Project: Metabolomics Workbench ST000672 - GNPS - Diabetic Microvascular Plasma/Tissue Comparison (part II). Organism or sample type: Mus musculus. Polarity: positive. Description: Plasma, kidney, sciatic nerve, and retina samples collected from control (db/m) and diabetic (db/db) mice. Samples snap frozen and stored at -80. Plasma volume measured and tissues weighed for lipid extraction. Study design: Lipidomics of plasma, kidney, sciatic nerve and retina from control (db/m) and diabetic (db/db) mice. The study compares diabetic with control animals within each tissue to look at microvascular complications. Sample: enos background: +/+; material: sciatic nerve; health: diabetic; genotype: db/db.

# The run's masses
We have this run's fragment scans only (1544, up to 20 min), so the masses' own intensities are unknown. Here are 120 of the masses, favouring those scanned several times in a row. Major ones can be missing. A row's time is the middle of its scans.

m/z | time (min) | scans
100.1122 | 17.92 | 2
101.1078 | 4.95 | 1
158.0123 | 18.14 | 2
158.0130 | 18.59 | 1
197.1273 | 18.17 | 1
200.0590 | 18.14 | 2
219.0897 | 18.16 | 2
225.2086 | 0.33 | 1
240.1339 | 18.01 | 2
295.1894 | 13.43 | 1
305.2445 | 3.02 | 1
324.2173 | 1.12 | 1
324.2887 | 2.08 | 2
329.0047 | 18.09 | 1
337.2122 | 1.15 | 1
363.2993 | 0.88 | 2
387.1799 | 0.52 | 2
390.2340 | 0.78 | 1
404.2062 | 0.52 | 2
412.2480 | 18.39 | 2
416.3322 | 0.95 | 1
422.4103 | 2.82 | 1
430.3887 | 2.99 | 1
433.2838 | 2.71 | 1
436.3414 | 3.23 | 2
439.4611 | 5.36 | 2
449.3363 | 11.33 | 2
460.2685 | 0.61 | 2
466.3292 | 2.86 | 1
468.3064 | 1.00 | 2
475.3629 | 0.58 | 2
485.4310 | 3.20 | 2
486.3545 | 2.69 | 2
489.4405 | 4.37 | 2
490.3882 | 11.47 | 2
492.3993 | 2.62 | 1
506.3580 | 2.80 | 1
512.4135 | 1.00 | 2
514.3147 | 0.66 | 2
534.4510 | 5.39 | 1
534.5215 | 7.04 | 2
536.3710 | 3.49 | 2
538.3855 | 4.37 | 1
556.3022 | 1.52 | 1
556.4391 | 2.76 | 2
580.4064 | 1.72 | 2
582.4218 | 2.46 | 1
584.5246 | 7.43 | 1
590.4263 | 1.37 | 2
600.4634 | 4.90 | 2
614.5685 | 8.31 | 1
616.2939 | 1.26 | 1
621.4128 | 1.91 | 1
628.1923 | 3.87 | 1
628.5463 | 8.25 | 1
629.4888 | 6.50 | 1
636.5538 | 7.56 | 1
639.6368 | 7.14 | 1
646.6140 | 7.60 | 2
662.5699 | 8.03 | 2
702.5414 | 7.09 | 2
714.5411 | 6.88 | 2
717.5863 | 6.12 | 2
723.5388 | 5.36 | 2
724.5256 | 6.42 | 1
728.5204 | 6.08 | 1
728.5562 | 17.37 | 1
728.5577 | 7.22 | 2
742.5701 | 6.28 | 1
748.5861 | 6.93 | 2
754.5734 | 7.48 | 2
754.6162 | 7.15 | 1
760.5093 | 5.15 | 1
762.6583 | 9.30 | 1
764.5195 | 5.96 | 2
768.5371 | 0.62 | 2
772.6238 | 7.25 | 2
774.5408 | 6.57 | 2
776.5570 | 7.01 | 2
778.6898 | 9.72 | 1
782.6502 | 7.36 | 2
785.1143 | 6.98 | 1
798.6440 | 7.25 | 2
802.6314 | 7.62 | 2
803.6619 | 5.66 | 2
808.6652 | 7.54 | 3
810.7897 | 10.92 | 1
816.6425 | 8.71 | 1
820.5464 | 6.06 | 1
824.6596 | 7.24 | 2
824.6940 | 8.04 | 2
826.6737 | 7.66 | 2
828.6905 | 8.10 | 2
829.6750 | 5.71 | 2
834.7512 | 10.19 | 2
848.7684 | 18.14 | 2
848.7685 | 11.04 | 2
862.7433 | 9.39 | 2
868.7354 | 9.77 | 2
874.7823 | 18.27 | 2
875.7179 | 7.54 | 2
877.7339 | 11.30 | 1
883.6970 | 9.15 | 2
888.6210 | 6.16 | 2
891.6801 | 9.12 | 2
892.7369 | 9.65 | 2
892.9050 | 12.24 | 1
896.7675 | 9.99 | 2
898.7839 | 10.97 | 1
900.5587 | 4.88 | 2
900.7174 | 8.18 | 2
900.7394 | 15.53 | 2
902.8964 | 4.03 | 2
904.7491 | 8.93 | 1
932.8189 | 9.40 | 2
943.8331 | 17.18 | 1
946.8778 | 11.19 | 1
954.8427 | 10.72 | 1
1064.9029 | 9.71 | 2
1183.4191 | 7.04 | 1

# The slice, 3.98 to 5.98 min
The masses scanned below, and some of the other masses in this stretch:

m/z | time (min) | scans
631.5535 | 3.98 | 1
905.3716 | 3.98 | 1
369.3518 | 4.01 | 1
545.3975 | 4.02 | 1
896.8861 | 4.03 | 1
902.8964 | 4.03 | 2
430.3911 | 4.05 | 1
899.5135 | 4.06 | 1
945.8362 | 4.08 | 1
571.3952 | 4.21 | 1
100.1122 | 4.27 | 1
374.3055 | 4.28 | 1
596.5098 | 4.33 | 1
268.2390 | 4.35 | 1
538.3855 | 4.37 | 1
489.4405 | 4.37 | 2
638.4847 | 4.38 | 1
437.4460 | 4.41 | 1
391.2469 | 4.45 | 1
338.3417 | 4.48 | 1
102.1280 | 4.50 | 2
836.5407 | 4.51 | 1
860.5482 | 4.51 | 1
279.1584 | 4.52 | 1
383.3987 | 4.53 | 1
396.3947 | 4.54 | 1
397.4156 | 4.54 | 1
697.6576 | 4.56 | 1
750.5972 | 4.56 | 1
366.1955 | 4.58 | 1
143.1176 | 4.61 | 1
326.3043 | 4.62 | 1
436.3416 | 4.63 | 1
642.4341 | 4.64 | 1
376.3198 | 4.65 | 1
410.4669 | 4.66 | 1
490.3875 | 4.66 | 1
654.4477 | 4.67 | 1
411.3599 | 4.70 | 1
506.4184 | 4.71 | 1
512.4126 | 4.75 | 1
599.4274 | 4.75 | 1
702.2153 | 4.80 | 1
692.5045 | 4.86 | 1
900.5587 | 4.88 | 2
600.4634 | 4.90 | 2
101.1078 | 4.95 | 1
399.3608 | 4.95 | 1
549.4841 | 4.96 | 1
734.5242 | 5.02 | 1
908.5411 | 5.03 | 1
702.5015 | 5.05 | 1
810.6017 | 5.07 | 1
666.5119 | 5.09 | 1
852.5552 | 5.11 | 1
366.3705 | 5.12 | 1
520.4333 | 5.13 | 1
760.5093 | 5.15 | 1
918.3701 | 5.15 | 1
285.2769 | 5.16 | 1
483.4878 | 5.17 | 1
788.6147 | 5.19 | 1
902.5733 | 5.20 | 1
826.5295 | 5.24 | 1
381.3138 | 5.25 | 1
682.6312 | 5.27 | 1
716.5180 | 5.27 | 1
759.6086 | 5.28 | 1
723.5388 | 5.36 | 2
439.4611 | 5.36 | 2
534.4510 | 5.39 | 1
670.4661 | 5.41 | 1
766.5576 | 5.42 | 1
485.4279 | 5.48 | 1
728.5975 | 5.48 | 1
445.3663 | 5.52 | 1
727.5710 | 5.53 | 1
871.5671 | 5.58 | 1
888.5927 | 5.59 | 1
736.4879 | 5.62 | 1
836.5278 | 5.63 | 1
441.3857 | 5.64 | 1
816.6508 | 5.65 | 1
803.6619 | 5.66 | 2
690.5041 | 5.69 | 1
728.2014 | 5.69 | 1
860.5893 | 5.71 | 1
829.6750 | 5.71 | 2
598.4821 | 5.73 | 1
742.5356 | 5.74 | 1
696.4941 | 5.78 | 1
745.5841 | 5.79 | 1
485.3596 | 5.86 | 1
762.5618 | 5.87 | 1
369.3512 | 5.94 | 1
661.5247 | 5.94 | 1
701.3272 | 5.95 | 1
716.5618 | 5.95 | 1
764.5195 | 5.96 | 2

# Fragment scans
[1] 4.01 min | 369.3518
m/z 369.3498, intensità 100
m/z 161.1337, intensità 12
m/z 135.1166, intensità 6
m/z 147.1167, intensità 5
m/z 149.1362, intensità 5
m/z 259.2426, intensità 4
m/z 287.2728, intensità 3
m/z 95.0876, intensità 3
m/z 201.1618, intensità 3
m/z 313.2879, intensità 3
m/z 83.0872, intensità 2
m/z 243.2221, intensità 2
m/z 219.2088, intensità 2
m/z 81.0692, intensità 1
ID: The ion is C27H45+.

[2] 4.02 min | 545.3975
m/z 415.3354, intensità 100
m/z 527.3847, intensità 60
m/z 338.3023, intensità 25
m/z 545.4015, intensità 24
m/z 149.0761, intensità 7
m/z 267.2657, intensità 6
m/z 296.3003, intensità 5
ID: Likely formula C29H56N2O5S ([M+H]+, ion C29H57N2O5S+). Confidence 0.94. Class: Fatty Acyls.
Candidates for C29H56N2O5S [M+H]+, with the chance of each:
CCCCCCCCCCCCCCCCCC(=O)SCCNC(=O)CCNC(=O)C(O)C(C)(C)CO (in silico) (0.17)
not listed (0.83)
Assigned peaks:
545.4015 = precursor
527.3847 = C29H55N2O4S+
415.3354 = C23H47N2O2S+

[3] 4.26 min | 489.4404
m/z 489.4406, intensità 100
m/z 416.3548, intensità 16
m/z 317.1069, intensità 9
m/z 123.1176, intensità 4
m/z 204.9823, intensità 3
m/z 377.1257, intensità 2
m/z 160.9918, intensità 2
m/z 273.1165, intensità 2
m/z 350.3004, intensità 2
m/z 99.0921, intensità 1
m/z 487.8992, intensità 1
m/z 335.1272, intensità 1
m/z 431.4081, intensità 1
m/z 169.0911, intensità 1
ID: Tentative composition C31H57N2O2+. Confidence 0.67.
Assigned peaks:
489.4406 = precursor
416.3548 = C27H46NO2+
123.1176 = C9H15+
99.0921 = C5H11N2+

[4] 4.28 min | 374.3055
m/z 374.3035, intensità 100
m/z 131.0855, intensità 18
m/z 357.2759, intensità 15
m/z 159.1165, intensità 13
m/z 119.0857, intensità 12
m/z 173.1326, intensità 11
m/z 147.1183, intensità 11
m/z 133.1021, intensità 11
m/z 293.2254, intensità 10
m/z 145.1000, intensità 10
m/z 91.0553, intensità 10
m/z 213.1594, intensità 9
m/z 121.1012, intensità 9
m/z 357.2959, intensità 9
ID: Tentative composition C24H40NO2+. Confidence 0.69.
Assigned peaks:
374.3035 = precursor
293.2254 = C22H29+
173.1326 = C13H17+
159.1165 = C12H15+
133.1021 = C10H13+
131.0855 = C10H11+
121.1012 = C9H13+
119.0857 = C9H11+
91.0553 = C7H7+

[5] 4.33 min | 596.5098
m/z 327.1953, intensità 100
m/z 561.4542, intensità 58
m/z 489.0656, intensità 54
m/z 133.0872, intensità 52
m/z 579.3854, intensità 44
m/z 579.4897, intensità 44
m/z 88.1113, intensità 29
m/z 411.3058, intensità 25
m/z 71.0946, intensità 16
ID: Tentative composition C32H70NO8+.

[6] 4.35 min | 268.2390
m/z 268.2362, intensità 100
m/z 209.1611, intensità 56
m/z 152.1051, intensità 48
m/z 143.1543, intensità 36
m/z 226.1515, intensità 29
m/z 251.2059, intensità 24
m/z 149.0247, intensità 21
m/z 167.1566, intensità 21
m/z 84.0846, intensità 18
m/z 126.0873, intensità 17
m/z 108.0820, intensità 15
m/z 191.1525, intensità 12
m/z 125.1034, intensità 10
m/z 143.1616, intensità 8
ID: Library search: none. No confident formula. Fragments with one fitting formula: 143.1543 C8H19N2+.

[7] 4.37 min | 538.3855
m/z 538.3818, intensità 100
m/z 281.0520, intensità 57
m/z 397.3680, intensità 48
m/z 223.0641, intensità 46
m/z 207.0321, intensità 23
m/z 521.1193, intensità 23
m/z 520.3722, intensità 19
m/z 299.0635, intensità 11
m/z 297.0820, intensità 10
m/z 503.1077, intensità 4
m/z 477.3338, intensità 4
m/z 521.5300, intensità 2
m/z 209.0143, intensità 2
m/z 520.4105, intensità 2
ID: Lipid: LPE 22:0 (C27H56NO7P, [M+H]+).
Assigned peaks:
538.3818 = precursor
477.3338 = C25H50O6P+
397.3680 = C25H49O3+

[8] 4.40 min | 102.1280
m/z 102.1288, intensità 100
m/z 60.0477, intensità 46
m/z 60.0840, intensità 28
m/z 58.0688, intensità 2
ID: Tentative composition C6H16N+.

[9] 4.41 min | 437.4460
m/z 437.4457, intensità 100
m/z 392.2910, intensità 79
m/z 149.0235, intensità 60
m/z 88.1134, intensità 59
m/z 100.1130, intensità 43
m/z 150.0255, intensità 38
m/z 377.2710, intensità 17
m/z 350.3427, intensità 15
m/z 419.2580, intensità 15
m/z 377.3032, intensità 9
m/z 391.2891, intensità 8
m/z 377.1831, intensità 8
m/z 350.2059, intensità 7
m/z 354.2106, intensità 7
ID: Tentative composition C28H57N2O+. This scan alone may not settle the call.

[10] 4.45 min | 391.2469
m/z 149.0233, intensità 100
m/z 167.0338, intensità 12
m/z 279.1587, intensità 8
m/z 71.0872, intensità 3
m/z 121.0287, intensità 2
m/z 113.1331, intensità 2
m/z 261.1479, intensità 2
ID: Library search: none. Candidate ion formulas, none certain: C23H35O5+, score 0.76. If right, neutral C23H34O5, [M+H]+. Under C23H35O5+: assigned product ions: 279.1587 C16H23O4+, 167.0338 C8H7O4+, 149.0233 C8H5O3+.

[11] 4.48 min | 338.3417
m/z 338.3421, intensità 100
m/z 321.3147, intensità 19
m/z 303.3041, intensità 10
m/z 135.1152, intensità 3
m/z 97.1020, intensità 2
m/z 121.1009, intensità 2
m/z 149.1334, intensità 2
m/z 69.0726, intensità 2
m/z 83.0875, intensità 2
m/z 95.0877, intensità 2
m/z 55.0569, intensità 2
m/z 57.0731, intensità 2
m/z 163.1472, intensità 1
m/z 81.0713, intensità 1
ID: The ion is C22H44NO+. This scan alone may not settle the call. Confidence 0.98.
Assigned peaks:
338.3421 = precursor
321.3147 = C22H41O+
303.3041 = C22H39+
163.1472 = C12H19+
149.1334 = C11H17+
121.1009 = C9H13+
97.1020 = C7H13+

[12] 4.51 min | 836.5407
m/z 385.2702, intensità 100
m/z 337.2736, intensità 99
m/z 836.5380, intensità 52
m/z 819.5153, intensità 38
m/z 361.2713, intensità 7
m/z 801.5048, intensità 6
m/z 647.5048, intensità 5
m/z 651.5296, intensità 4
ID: Likely formula C46H75O10P ([M+NH4]+, ion C46H79NO10P+). Confidence 0.99. Class: Glycerophospholipids.
Assigned peaks:
836.5380 = precursor
819.5153 = C46H76O10P+
801.5048 = C46H74O9P+
385.2702 = C18H42O6P+
361.2713 = C23H37O3+
337.2736 = C21H37O3+

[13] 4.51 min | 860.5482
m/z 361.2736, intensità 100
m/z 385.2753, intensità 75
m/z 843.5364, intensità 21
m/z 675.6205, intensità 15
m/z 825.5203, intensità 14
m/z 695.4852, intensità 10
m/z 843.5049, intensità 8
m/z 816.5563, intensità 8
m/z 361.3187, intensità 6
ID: Tentative composition C48H79NO10P+. Confidence 0.79. Class: Glycerophospholipids.
Assigned peaks:
843.5364 = C48H78NO9P+•
816.5563 = C47H79NO8P+
385.2753 = C25H37O3+
361.2736 = C23H37O3+

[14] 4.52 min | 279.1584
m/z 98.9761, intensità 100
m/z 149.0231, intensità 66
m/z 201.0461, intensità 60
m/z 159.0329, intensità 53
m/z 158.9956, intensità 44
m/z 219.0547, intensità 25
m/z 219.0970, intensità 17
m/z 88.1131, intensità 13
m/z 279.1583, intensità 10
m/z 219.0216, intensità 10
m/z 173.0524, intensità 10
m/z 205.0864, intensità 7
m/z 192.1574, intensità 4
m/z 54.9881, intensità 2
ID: Probably not a sample metabolite as such: calcium adduct ion, CaC10H27N2O4+. Confidence 0.73.

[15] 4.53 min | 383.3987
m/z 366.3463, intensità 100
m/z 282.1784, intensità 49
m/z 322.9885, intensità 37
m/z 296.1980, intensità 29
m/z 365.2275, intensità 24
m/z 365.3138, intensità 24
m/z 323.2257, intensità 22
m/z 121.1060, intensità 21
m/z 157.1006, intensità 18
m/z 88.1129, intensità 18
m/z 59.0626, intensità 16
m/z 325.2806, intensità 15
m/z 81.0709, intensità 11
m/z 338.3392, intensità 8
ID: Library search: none. No confident formula. Fragments with one fitting formula: 157.1006 C12H13+, 88.1129 C5H14N+, 81.0709 C6H9+.

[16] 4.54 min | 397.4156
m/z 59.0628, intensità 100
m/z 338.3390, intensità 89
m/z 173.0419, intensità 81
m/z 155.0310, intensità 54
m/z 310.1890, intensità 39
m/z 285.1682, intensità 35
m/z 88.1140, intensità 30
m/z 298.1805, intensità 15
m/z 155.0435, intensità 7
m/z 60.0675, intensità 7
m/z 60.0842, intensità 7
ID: Likely formula C25H53N2O ([M]+, ion C25H53N2O+).

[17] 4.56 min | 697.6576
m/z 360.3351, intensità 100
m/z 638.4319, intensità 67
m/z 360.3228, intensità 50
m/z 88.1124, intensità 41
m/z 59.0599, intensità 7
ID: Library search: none. No confident formula. Fragments with one fitting formula: 88.1124 C5H14N+, 59.0599 C2H7N2+.

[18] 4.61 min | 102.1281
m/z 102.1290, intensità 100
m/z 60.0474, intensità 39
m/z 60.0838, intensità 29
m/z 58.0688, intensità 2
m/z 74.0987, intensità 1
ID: Tentative composition C6H16N+.

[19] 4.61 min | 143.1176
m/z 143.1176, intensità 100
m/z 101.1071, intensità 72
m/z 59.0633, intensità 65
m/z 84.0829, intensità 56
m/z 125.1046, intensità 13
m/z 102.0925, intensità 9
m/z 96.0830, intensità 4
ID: Tentative composition C7H15N2O+. Another ion of the same compound would help confirm this.

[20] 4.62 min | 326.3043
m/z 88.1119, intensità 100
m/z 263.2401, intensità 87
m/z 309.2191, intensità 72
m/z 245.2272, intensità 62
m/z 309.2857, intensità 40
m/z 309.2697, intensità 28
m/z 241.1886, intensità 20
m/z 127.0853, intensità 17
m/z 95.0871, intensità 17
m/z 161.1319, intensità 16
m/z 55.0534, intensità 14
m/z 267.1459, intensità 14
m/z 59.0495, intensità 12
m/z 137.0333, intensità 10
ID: Likely formula C20H39NO2 ([M+H]+, ion C20H40NO2+).

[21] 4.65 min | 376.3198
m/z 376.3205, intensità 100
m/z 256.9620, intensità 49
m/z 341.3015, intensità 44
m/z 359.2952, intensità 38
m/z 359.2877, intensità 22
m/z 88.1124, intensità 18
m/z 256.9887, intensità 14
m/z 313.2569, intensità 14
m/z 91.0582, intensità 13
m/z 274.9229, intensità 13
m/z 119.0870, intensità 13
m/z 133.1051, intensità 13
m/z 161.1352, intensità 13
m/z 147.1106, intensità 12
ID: Tentative composition C24H42NO2+.

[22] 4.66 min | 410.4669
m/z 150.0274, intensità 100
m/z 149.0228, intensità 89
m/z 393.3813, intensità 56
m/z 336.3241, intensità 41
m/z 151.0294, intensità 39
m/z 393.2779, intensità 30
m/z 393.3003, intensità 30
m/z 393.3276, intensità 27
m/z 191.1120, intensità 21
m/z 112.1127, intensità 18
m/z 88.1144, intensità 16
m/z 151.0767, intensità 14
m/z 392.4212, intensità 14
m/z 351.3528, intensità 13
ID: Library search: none. No confident formula. Fragments with one fitting formula: 112.1127 C7H14N+.

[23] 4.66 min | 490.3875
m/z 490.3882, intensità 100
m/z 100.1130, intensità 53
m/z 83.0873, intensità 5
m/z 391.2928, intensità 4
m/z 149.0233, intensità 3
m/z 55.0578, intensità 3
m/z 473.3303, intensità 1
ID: Likely formula C30H51NO4 ([M+H]+, ion C30H52NO4+). Confidence 0.86.
Assigned peaks:
490.3882 = precursor
149.0233 = C8H5O3+
100.1130 = C6H14N+

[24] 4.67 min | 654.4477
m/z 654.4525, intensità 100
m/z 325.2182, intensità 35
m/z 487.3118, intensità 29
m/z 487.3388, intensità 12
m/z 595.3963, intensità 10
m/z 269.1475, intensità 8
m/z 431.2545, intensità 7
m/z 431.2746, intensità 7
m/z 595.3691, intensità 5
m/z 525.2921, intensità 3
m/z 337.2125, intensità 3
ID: Tentative composition C43H60NO4+. This scan alone may not settle the call.

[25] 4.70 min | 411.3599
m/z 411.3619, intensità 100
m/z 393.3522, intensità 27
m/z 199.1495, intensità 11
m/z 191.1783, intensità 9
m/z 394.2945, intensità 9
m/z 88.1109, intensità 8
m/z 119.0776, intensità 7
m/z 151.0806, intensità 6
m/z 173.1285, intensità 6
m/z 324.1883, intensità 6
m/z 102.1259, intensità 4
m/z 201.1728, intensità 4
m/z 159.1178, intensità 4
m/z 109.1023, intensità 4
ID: The ion is C29H47O+.

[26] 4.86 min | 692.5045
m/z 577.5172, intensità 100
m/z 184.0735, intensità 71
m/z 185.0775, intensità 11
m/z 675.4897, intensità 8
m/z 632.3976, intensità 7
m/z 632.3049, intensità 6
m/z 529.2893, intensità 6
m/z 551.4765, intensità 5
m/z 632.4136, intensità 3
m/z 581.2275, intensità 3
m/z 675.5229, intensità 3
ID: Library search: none. Candidate ion formulas, none certain: C38H71NNaO8+, score 0.24.

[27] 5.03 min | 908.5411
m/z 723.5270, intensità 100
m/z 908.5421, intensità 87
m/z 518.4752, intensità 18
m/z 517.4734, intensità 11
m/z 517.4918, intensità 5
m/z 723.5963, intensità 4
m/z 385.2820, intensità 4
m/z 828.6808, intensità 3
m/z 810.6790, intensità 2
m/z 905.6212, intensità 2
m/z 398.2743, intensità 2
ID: Likely the lipid PS 46:12 (C52H78NO10P, [M+H]+). Confidence 0.72.

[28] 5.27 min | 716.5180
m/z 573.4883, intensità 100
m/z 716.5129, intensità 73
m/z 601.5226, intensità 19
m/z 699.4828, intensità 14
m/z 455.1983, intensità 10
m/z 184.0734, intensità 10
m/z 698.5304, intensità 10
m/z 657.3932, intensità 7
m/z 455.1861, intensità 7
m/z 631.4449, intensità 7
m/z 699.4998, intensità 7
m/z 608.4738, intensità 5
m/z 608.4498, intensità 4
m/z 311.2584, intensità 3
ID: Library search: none. Candidate ion formulas, none certain: C39H75NO8P+, score 0.22.

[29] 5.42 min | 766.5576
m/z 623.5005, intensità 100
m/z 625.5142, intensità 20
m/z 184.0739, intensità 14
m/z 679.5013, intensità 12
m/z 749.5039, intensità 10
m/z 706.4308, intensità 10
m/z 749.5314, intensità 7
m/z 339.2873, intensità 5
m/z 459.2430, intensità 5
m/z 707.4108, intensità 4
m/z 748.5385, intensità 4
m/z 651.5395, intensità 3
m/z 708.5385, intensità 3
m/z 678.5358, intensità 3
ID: Tentative composition C40H81NO10P+. This scan alone may not settle the call. Confidence 0.59.
Assigned peaks:
749.5314 = C40H78O10P+
625.5142 = C34H74O7P+
623.5005 = C34H72O7P+
339.2873 = C21H39O3+
184.0739 = C5H15NO4P+

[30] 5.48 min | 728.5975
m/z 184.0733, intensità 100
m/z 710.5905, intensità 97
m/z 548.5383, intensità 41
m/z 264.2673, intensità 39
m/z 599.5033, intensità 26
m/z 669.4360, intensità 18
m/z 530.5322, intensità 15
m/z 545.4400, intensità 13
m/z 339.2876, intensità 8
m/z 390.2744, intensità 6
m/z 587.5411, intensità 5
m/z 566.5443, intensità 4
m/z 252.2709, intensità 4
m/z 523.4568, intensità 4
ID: [M+H]+ of HexCer 18:1;O2/18:0, C42H81NO8 (rule-based lipid annotation). Double-bond positions are not determined.
Assigned peaks:
710.5905 = C42H80NO7+
599.5033 = C39H67O4+
587.5411 = C39H71O3+
548.5383 = C36H70NO2+
545.4400 = C31H61O7+
530.5322 = C36H68NO+
339.2876 = C21H39O3+
264.2673 = C18H34N+

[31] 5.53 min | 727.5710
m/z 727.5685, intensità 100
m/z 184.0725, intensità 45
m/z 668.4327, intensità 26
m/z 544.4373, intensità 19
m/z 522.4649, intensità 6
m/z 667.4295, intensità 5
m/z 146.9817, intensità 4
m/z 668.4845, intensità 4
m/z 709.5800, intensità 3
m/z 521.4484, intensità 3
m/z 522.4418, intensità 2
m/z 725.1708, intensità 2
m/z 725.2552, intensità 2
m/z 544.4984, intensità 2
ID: Tentatively the lipid SM 36:3;O2 (C41H79N2O6P, [M+H]+). Another ion of the same compound would help confirm this. Confidence 0.68.
Assigned peaks:
727.5685 = precursor
522.4649 = C29H65NO4P+
184.0725 = C5H15NO4P+

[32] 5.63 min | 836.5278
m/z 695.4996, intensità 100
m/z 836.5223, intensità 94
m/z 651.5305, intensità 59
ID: Tentative composition C49H75NO8P+.

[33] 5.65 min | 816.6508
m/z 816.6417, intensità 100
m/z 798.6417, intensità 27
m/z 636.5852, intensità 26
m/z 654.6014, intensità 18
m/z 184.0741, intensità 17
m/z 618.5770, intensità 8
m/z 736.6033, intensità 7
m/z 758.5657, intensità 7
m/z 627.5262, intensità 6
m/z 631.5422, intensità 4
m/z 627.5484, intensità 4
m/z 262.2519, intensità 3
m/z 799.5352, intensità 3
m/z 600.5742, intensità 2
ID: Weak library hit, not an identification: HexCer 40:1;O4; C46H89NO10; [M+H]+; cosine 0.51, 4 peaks. No confident formula. Precursor loses H2O to 798.6417, C6H10O5 to 654.6014.

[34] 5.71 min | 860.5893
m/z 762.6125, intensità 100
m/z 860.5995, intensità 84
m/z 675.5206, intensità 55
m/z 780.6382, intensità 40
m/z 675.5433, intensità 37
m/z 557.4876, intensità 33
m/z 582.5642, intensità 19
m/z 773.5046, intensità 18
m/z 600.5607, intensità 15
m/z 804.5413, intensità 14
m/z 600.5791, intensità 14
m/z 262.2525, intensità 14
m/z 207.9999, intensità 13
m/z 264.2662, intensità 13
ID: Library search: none. No confident formula. Precursor loses SO3 to 780.6382, H3PO4 to 762.6125.

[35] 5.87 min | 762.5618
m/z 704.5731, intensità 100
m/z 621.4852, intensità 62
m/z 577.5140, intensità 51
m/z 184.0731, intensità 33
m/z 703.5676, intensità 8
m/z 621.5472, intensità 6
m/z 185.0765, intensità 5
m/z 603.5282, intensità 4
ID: Tentative composition C41H81NO9P+. Another ion of the same compound would help confirm this. Confidence 0.67.
Assigned peaks:
621.5472 = C39H73O5+
621.4852 = C34H70O7P+
184.0731 = C5H15NO4P+

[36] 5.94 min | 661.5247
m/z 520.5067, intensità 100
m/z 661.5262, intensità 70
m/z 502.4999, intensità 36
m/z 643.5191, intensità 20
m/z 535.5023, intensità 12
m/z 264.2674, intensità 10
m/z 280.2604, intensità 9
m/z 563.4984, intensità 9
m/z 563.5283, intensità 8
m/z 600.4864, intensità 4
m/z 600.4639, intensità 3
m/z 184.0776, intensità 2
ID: Likely the lipid PE-Cer 34:1;O2 (C36H73N2O6P, [M+H]+). Confidence 0.73.
Assigned peaks:
661.5262 = precursor
643.5191 = C36H72N2O5P+
563.5283 = C32H72N2O3P+
520.5067 = C34H66NO2+
502.4999 = C34H64NO+
264.2674 = C18H34N+

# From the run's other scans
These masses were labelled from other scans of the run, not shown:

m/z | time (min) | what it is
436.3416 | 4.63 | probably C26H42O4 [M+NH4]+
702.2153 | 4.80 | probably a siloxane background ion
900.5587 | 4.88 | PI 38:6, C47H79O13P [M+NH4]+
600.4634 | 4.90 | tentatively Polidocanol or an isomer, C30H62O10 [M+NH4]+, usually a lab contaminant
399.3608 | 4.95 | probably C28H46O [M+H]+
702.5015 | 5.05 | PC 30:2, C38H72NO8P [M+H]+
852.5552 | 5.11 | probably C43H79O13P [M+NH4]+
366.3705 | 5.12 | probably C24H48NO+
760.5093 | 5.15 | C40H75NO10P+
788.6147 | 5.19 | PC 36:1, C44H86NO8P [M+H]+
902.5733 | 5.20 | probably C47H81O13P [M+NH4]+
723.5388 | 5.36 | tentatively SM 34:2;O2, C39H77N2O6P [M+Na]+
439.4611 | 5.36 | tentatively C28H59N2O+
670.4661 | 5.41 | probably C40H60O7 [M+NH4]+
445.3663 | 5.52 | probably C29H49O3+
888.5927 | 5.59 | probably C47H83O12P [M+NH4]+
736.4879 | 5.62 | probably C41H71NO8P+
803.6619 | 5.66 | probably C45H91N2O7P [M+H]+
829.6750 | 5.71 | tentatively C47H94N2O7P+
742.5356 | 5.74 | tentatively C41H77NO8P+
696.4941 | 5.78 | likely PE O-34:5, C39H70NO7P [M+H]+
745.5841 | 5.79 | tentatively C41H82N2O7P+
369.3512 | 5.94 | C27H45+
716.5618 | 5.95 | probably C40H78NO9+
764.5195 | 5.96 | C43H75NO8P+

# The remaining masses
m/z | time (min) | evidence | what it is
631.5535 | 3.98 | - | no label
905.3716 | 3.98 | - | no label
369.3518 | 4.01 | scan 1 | probably C27H45+
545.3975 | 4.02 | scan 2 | probably C29H56N2O5S [M+H]+
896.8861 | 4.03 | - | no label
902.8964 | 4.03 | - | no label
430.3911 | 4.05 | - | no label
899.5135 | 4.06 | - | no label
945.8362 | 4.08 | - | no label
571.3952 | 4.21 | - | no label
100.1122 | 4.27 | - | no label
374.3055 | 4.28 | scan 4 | tentatively C24H40NO2+
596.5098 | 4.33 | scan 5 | tentatively C32H70NO8+
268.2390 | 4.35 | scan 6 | no label
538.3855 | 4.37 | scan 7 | LPE 22:0, C27H56NO7P [M+H]+
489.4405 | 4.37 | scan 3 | tentatively C31H57N2O2+
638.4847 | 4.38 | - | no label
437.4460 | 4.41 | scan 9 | tentatively C28H57N2O+
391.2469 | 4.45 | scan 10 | no label
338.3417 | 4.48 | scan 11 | probably C22H44NO+
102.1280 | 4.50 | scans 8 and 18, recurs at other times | tentatively C6H16N+ (perhaps background, or a peak's tail)
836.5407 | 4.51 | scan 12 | probably C46H75O10P [M+NH4]+
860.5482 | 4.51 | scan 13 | tentatively C48H79NO10P+
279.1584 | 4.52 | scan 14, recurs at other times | probably a calcium adduct ion (perhaps background, or a peak's tail)
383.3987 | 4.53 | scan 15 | no label
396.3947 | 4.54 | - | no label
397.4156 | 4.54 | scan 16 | probably C25H53N2O [M]+
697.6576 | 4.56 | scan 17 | no label
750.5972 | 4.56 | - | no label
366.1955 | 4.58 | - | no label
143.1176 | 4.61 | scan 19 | tentatively C7H15N2O+
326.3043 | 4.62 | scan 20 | probably C20H39NO2 [M+H]+
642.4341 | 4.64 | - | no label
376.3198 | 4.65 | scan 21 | tentatively C24H42NO2+
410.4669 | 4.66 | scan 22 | no label
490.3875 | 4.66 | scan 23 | probably C30H51NO4 [M+H]+
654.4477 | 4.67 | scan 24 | tentatively C43H60NO4+
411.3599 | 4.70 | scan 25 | probably C29H47O+
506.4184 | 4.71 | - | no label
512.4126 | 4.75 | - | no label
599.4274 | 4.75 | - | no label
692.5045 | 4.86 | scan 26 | no label
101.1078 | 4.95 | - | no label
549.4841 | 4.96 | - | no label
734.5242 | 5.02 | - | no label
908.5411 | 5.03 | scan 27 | likely PS 46:12, C52H78NO10P [M+H]+
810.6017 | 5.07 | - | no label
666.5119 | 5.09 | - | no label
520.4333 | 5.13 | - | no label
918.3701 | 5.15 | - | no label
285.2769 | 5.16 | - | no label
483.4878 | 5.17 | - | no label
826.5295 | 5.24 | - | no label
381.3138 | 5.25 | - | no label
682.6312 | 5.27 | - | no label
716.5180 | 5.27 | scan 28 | no label
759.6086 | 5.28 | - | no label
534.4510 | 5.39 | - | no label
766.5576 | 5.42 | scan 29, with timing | tentatively C40H81NO10P+, though it may just be [M+K]+ of the molecule that gives 728.5975 (HexCer 18:1;O2/18:0)
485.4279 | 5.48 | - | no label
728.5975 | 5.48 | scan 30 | HexCer 18:1;O2/18:0, C42H81NO8 [M+H]+
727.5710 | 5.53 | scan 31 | tentatively SM 36:3;O2, C41H79N2O6P [M+H]+
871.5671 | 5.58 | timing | probably [M+H]+ of the molecule that gives 888.5927 (C47H83O12P)
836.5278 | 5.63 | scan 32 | tentatively C49H75NO8P+
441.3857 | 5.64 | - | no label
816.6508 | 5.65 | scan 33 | no label
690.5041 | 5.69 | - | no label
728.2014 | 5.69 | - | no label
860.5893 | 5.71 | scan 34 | no label
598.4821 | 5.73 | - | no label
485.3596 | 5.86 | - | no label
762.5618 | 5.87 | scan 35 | tentatively C41H81NO9P+
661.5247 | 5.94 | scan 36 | likely PE-Cer 34:1;O2, C36H73N2O6P [M+H]+
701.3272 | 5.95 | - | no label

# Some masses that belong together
- At 5.59 min, 2 masses probably come from one molecule, C47H83O12P: 888.5927 [M+NH4]+ and 871.5671 [M+H]+.